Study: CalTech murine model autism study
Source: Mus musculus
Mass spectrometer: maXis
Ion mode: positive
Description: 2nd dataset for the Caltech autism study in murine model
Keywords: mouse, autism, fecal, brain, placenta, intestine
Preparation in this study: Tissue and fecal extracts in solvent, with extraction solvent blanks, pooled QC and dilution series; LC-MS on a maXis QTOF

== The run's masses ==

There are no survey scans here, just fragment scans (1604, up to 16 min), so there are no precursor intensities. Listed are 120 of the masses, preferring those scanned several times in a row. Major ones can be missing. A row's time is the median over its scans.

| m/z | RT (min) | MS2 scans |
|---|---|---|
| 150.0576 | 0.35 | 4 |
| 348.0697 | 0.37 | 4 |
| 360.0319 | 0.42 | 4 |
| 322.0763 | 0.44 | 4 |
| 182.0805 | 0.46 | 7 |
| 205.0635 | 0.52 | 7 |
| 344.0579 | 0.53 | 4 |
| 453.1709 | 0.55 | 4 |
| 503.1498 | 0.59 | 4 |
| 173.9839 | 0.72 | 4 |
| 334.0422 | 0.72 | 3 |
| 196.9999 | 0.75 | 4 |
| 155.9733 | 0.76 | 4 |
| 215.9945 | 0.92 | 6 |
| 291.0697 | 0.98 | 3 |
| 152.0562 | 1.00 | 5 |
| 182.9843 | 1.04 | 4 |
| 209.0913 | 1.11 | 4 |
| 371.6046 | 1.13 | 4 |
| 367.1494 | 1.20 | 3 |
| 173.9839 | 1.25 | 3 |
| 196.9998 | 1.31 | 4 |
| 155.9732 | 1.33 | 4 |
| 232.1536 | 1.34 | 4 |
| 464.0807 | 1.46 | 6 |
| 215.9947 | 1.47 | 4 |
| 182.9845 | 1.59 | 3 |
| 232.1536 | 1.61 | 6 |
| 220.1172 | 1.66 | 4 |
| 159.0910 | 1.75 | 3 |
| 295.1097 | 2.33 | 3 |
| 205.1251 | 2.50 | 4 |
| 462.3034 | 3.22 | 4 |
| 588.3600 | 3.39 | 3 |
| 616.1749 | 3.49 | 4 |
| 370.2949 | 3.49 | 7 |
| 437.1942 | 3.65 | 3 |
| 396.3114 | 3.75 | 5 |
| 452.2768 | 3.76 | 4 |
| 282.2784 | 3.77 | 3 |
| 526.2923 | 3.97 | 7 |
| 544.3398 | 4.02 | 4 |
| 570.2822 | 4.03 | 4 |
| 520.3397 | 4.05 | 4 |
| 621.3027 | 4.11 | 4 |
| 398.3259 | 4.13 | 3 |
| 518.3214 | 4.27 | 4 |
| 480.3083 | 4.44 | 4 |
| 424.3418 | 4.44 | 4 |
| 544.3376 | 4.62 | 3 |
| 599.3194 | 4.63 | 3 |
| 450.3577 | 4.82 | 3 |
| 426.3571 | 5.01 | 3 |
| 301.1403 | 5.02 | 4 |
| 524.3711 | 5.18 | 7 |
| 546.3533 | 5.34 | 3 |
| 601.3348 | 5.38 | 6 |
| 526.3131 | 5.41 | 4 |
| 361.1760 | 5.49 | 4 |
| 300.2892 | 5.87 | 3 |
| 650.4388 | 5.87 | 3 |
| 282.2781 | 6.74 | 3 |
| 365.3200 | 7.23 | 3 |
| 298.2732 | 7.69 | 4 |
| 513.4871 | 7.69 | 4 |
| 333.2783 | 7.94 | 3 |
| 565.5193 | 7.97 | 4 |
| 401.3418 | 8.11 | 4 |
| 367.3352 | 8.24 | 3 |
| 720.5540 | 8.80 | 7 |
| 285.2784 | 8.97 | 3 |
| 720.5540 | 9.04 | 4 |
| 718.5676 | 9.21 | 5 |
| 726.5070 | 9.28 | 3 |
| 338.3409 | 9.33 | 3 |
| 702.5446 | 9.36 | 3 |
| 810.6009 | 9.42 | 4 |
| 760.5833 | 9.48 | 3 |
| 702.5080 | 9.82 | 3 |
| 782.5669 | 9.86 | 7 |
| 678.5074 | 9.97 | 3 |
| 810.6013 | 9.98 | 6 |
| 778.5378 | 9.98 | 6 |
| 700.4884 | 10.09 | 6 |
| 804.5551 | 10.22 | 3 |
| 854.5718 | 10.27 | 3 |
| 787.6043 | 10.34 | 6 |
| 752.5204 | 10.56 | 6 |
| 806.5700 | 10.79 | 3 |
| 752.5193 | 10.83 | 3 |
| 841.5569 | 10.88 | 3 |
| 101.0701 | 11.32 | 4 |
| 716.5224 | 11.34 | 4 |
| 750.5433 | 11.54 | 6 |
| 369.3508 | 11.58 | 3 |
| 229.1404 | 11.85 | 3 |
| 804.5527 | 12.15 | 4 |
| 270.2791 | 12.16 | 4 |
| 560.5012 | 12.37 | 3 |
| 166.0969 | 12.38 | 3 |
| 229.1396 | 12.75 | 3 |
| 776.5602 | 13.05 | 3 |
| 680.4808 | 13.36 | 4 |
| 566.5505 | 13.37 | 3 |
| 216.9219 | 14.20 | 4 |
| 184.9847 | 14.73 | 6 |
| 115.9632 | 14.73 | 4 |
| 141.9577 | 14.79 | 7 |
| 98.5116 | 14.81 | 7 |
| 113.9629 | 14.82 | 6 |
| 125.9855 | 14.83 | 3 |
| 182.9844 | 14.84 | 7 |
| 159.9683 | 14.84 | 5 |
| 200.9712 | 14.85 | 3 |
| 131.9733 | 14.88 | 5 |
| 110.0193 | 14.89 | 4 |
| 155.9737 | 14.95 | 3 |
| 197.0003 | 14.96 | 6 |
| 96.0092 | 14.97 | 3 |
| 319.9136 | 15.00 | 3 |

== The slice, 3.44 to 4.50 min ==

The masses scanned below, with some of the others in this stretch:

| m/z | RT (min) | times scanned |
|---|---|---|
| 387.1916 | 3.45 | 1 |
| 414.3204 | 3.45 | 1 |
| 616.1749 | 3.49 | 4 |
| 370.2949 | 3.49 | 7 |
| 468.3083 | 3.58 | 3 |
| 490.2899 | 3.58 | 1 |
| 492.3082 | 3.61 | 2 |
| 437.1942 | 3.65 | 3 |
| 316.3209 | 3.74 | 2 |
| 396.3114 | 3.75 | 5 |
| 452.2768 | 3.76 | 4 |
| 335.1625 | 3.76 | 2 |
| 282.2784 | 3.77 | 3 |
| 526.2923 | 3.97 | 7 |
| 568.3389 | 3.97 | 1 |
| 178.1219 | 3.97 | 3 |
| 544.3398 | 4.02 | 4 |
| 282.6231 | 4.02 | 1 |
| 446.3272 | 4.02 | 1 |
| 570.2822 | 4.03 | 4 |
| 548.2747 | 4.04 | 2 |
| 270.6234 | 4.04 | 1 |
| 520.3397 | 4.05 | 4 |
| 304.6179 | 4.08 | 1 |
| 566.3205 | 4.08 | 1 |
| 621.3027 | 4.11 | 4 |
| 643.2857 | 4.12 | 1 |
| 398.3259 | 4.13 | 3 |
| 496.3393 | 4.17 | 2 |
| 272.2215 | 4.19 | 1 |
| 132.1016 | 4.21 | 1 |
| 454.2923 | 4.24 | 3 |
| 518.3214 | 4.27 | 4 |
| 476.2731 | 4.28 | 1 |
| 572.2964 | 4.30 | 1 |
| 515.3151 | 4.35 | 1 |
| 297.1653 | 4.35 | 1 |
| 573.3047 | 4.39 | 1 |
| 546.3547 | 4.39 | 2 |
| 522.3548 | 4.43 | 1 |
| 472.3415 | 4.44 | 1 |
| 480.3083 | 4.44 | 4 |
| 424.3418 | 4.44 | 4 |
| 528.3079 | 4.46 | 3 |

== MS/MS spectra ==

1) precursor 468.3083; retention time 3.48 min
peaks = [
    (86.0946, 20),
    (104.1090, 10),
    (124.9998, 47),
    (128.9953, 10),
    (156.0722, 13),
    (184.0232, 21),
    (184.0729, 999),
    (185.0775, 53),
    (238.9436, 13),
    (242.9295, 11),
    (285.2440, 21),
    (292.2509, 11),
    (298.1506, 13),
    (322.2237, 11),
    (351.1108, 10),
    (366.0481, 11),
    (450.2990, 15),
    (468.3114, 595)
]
[M+H]+ of C22H46NO7P. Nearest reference: LPC 14:0; the fit is partial.
Annotated peaks: m/z 124.9998 C2H6O4P+ | m/z 184.0729 C5H15NO4P+

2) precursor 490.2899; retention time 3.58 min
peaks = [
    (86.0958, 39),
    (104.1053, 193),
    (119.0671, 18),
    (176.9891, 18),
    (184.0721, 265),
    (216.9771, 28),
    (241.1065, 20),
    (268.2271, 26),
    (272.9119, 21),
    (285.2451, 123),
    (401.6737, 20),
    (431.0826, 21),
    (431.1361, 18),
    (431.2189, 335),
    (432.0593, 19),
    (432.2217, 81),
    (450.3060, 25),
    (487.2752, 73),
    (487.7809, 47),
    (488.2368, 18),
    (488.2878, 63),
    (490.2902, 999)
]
Elutes with scan 1, and the two masses fit one molecule, C22H46NO7P, as [M+H]+ there and [M+Na]+ here. So this ion is probably C22H46NNaO7P+.

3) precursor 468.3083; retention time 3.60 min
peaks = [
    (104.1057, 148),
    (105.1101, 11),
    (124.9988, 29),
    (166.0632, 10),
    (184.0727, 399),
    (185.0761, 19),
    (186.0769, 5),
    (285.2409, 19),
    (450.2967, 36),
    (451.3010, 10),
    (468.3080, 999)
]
lysophosphatidylcholine; LPC 14:0; C22H46NO7P; [M+H]+.
Annotated peaks: m/z 104.1057 C5H14NO+ | m/z 124.9988 C2H6O4P+ | m/z 184.0727 C5H15NO4P+ | m/z 285.2409 C17H33O3+ | m/z 450.2967 C22H45NO6P+ (loss of H2O) | m/z 468.3080 C22H47NO7P+ precursor

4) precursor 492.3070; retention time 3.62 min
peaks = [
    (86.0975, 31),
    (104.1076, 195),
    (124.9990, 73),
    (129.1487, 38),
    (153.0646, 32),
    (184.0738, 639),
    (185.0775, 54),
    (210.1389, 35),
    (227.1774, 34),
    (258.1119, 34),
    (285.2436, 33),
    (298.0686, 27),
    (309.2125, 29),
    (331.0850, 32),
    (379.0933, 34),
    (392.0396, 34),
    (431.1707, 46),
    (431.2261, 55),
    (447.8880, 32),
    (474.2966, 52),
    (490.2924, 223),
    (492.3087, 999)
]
Lipid: LPC 16:2 (C24H46NO7P, [M+H]+). Double-bond position and branching are not determined.
Annotated peaks: m/z 124.9990 C2H6O4P+ | m/z 227.1774 C17H23+ | m/z 258.1119 C15H16NO3+ | m/z 474.2966 C24H45NO6P+ (loss of H2O) | m/z 492.3087 C24H47NO7P+ precursor

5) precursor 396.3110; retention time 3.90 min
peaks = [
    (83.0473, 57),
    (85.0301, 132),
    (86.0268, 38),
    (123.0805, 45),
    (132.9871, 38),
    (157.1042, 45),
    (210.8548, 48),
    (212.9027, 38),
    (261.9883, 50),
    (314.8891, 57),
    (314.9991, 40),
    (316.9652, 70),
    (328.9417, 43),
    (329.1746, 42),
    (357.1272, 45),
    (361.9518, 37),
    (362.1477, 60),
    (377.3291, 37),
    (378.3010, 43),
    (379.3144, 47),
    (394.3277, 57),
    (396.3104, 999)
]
Best ion formula, uncertain: C23H42NO4+. A better scan would help confirm this.

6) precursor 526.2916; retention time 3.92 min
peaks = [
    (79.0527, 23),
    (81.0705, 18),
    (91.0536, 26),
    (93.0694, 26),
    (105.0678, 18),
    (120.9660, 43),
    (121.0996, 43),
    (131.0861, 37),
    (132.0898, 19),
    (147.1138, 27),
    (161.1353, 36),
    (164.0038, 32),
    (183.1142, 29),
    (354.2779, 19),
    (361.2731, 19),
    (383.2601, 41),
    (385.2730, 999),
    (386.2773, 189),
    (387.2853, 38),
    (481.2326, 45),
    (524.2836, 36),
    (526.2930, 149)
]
[M+H]+ of LPE 22:6, C27H44NO7P (rule-based lipid annotation). Double-bond position and branching are not determined.
Annotated peaks: m/z 385.2730 C25H37O3+ | m/z 481.2326 C25H38O7P+ (loss of C2H7N) | m/z 526.2930 C27H45NO7P+ precursor

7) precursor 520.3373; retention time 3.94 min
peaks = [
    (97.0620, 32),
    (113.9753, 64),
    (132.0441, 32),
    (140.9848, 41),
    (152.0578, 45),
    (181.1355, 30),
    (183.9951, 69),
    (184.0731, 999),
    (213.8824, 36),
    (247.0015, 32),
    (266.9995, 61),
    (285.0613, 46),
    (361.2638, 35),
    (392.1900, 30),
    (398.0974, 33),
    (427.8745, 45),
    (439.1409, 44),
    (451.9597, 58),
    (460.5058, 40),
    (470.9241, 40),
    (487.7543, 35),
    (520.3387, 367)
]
A weak lead: LPC 18:2, C26H50NO7P, [M+H]+. (p = 0.60).
Annotated peaks: m/z 184.0731 C5H15NO4P+ | m/z 520.3387 C26H51NO7P+ precursor

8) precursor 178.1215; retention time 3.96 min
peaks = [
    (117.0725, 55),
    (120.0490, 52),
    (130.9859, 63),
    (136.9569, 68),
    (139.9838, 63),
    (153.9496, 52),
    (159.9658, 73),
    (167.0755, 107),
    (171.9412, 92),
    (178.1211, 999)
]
Best ion formula, uncertain: C11H16NO+. A better scan would help confirm this.

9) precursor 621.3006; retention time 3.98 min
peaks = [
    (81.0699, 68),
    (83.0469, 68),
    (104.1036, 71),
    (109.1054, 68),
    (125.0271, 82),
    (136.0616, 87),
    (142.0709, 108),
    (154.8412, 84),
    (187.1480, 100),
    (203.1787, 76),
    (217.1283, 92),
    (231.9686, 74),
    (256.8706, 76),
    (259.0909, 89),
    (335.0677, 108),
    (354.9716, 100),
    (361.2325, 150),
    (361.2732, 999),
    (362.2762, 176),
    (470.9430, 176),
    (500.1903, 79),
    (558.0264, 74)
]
Probably LPI 20:4, C29H49O12P, as [M+H]+. A better scan would help confirm this. (p = 0.79).
Annotated peaks: m/z 81.0699 C6H9+ | m/z 187.1480 C14H19+ | m/z 203.1787 C15H23+ | m/z 361.2732 C23H37O3+

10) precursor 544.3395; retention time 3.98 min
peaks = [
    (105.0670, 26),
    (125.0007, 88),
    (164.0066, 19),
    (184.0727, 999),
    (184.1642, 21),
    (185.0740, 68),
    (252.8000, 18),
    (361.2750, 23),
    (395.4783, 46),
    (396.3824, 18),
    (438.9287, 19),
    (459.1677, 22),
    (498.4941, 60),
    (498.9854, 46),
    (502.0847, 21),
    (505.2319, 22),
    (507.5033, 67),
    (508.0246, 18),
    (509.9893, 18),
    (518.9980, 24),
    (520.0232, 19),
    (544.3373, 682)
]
A weak lead: LPC 20:4, C28H50NO7P, [M+H]+. A better scan would help confirm this. (p = 0.67).
Annotated peaks: m/z 184.0727 C5H15NO4P+ | m/z 544.3373 C28H51NO7P+ precursor

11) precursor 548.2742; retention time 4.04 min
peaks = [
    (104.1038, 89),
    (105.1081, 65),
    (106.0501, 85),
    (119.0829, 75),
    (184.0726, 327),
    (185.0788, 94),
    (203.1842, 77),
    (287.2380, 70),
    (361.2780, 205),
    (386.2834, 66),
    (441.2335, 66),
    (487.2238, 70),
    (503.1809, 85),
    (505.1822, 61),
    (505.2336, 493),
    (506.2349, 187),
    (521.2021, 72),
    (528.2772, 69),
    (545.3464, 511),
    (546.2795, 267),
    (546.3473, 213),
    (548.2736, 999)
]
Comes out with scan 6, and together they fit one molecule, C27H44NO7P, as [M+H]+ there and [M+Na]+ here. So this ion is probably C27H44NNaO7P+.

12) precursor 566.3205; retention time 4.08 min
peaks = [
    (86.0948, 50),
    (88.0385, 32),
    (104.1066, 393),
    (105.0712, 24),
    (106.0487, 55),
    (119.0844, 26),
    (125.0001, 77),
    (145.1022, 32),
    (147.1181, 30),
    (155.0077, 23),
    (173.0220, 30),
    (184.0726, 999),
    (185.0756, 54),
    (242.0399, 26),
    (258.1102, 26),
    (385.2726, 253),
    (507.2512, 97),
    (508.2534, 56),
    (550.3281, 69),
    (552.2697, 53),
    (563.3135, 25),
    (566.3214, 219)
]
Comes out with scan 10, and the two masses fit one molecule, C28H50NO7P, as [M+H]+ there and [M+Na]+ here. The ion is then C28H50NNaO7P+.
Annotated peaks: m/z 104.1066 C5H14NO+ | m/z 106.0487 C3H8NO3+ | m/z 385.2726 C25H37O3+ | m/z 566.3214 C28H50NNaO7P+ precursor

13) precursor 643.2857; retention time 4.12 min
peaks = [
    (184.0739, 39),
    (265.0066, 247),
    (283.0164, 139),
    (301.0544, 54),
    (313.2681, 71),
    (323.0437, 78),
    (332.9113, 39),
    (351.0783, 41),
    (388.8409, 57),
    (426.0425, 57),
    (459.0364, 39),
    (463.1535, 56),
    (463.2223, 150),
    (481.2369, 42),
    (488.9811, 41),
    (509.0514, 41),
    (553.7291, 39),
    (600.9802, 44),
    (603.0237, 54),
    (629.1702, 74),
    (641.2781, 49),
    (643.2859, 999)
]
Elutes with scan 9, and together they fit one molecule, C29H49O12P, as [M+H]+ there and [M+Na]+ here. That would make the ion C29H49NaO12P+.

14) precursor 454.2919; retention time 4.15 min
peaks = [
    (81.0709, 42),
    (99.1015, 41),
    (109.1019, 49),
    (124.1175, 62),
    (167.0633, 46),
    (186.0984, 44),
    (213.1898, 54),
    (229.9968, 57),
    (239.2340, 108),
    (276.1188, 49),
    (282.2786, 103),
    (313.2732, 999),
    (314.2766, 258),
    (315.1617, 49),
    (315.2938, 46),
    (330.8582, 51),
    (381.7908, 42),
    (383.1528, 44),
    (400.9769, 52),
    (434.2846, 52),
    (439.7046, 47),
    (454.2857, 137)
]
lysophosphatidylethanolamine; LPE 16:0; C21H44NO7P; [M+H]+.
Annotated peaks: m/z 276.1188 C8H23NO7P+ | m/z 282.2786 C18H36NO+ | m/z 313.2732 C19H37O3+

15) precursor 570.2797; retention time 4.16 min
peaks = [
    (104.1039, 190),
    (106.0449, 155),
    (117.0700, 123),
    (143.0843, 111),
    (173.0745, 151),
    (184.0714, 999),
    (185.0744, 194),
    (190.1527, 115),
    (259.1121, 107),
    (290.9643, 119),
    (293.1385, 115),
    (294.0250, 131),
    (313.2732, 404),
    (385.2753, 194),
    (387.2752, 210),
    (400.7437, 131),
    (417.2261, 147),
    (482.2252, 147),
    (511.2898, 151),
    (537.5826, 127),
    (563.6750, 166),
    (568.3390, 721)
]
Ion formula C28H45NO9P+; adduct and structure open. A better scan would help confirm this.

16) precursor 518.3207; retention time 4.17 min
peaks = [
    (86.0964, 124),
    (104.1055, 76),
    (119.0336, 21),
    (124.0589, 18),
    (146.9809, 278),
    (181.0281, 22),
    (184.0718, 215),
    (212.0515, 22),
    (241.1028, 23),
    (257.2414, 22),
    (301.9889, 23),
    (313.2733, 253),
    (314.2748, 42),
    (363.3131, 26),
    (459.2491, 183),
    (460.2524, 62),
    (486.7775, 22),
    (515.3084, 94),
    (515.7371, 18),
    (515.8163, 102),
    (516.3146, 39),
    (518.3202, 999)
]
Probably LPC 16:0, C24H50NO7P, as [M+Na]+. (p = 0.82).
Annotated peaks: m/z 86.0964 C5H12N+ | m/z 119.0336 C4H7O4+ | m/z 146.9809 C2H5NaO4P+ | m/z 313.2733 C19H37O3+

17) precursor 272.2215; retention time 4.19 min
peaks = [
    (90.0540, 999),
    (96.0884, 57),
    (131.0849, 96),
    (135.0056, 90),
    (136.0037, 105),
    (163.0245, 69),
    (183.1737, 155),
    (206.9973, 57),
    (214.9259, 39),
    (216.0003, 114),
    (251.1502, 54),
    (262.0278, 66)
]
Ion formula C15H30NO3+; adduct and structure open. (p = 0.97).
Annotated peaks: m/z 90.0540 C3H8NO2+ | m/z 131.0849 C10H11+ | m/z 183.1737 C12H23O+ (loss of C3H7NO2)

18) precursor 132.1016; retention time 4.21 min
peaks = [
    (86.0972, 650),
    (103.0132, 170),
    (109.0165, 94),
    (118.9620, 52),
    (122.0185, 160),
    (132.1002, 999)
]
Ion formula C6H14NO2+; adduct and structure open.

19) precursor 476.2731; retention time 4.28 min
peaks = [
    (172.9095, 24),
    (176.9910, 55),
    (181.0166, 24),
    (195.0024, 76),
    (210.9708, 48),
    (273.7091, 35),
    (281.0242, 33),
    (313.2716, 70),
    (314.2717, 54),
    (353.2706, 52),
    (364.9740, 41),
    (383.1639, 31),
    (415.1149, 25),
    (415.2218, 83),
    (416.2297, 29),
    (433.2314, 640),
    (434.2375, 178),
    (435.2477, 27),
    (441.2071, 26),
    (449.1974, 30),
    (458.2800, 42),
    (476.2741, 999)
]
Elutes with scan 14, and together they fit one molecule, C21H44NO7P, as [M+H]+ there and [M+Na]+ here. A weak lead: LPE 16:0, C21H44NO7P, [M+Na]+. (p = 0.51).
Annotated peaks: m/z 176.9910 C3H7NaO5P+ | m/z 195.0024 C3H9NaO6P+ | m/z 313.2716 C19H37O3+ | m/z 415.2218 C19H37NaO6P+ (loss of C2H7NO) | m/z 433.2314 C19H39NaO7P+ (loss of C2H5N) | m/z 476.2741 C21H44NNaO7P+ precursor

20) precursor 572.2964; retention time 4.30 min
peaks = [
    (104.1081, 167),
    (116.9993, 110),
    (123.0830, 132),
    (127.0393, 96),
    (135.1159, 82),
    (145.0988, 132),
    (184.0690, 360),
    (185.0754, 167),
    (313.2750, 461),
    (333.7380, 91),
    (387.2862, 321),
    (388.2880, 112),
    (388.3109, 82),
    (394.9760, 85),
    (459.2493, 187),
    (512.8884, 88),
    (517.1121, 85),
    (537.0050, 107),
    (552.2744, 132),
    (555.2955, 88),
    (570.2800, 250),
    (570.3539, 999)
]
Fragments with one fitting formula: 135.1159 C10H15+, 127.0393 C6H7O3+.

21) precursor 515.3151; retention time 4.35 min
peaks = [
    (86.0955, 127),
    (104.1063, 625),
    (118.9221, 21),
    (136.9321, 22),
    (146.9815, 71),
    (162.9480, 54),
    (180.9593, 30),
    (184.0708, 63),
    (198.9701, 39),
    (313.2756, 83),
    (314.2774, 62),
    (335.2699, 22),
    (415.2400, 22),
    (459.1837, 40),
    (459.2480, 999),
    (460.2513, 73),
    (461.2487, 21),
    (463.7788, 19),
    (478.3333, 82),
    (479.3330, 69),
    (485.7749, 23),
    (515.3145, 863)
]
Fragments with one fitting formula: 104.1063 C5H14NO+, 86.0955 C5H12N+. Commonly read as 104.1063 (choline), though other structures fit.

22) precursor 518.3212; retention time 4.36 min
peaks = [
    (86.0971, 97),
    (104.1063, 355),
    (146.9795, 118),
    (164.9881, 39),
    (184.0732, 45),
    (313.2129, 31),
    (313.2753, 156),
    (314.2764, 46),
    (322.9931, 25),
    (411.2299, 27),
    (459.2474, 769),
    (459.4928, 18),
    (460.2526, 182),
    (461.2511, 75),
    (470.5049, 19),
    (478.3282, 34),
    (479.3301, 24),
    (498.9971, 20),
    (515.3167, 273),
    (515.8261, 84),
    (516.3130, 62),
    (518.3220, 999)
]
A weak lead: LPC 16:0, C24H50NO7P, [M+Na]+. A better scan would help confirm this. (p = 0.62).
Annotated peaks: m/z 104.1063 C5H14NO+ | m/z 313.2753 C22H35N+• | m/z 459.2474 C21H41NaO7P+ (loss of C3H9N) | m/z 478.3282 C24H49NO6P+ (loss of HNaO) | m/z 518.3220 C24H50NNaO7P+ precursor

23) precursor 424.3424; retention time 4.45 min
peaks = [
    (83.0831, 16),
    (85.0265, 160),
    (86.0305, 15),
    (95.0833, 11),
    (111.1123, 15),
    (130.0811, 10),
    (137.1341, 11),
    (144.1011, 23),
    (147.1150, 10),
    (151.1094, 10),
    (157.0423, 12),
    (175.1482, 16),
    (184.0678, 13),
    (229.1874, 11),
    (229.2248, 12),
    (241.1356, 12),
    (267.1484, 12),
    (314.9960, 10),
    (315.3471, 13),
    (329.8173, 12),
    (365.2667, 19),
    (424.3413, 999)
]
Ion formula C25H46NO4+; adduct and structure open.

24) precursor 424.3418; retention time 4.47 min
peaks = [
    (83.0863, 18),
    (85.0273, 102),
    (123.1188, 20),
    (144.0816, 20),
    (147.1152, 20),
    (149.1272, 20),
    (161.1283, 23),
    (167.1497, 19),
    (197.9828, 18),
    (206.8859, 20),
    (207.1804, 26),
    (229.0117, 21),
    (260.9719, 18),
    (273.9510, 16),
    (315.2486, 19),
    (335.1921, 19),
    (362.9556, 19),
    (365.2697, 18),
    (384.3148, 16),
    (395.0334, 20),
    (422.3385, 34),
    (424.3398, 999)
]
Best ion formula, uncertain: C25H46NO4+.

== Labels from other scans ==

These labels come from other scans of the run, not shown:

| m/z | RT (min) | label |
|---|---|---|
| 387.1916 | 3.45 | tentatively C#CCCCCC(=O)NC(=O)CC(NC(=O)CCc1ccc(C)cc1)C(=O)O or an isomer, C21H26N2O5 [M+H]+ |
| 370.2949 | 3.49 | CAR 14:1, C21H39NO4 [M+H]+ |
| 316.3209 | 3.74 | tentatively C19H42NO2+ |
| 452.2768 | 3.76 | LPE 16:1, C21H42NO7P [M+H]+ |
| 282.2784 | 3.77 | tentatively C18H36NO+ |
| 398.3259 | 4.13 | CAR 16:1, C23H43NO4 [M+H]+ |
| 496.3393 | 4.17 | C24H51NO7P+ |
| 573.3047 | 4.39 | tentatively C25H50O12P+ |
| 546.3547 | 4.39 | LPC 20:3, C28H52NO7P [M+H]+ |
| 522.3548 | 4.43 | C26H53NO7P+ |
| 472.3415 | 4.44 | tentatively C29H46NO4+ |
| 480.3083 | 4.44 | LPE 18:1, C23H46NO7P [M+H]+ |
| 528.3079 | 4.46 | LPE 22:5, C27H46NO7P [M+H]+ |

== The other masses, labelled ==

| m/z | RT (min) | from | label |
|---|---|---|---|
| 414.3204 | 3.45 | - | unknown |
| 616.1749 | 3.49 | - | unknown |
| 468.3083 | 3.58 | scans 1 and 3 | LPC 14:0, C22H46NO7P [M+H]+ |
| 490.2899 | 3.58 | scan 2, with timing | probably [M+Na]+ of the molecule that gives 468.3083 (LPC 14:0) |
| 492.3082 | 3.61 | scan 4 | LPC 16:2, C24H46NO7P [M+H]+ |
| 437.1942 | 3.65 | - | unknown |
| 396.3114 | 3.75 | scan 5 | tentatively C23H42NO4+ |
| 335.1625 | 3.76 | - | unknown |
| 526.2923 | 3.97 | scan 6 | LPE 22:6, C27H44NO7P [M+H]+ |
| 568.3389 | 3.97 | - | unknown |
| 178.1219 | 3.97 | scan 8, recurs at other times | tentatively C11H16NO+ (perhaps background, or a peak's tail) |
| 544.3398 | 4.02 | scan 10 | tentatively LPC 20:4, C28H50NO7P [M+H]+ |
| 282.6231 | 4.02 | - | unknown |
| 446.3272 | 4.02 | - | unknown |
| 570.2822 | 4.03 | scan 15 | probably C28H45NO9P+ |
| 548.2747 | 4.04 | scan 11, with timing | probably [M+Na]+ of the molecule that gives 526.2923 (LPE 22:6) |
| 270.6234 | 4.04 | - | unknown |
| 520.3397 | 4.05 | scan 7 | tentatively LPC 18:2, C26H50NO7P [M+H]+ |
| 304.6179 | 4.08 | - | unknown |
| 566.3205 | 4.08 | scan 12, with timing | probably [M+Na]+ of the molecule that gives 544.3398 (tentatively LPC 20:4) |
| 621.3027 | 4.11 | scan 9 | likely LPI 20:4, C29H49O12P [M+H]+ |
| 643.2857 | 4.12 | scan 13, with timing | probably [M+Na]+ of the molecule that gives 621.3027 (likely LPI 20:4) |
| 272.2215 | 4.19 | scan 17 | C15H30NO3+ |
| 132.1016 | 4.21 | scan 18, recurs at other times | probably C6H14NO2+ (perhaps background, or a peak's tail) |
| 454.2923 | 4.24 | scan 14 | LPE 16:0, C21H44NO7P [M+H]+ |
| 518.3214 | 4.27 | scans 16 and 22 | likely LPC 16:0, C24H50NO7P [M+Na]+ |
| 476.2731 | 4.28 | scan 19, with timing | probably [M+Na]+ of the molecule that gives 454.2923 (LPE 16:0) |
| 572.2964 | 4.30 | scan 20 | unknown |
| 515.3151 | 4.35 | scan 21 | unknown |
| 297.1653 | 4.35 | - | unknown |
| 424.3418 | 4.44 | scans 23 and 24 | probably C25H46NO4+ |

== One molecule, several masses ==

- At 3.58 min, 2 masses probably come from one molecule, LPC 14:0 (C22H46NO7P): 468.3083 [M+H]+ and 490.2899 [M+Na]+.
- At 3.97 min, 2 masses probably come from one molecule, LPE 22:6 (C27H44NO7P): 526.2923 [M+H]+ and 548.2747 [M+Na]+.
- At 4.02 min, 2 masses probably come from one molecule, tentatively LPC 20:4 (C28H50NO7P): 544.3398 [M+H]+ and 566.3205 [M+Na]+.
- At 4.11 min, 2 masses probably come from one molecule, likely LPI 20:4 (C29H49O12P): 621.3027 [M+H]+ and 643.2857 [M+Na]+.
- At 4.24 min, 2 masses probably come from one molecule, LPE 16:0 (C21H44NO7P): 454.2923 [M+H]+ and 476.2731 [M+Na]+.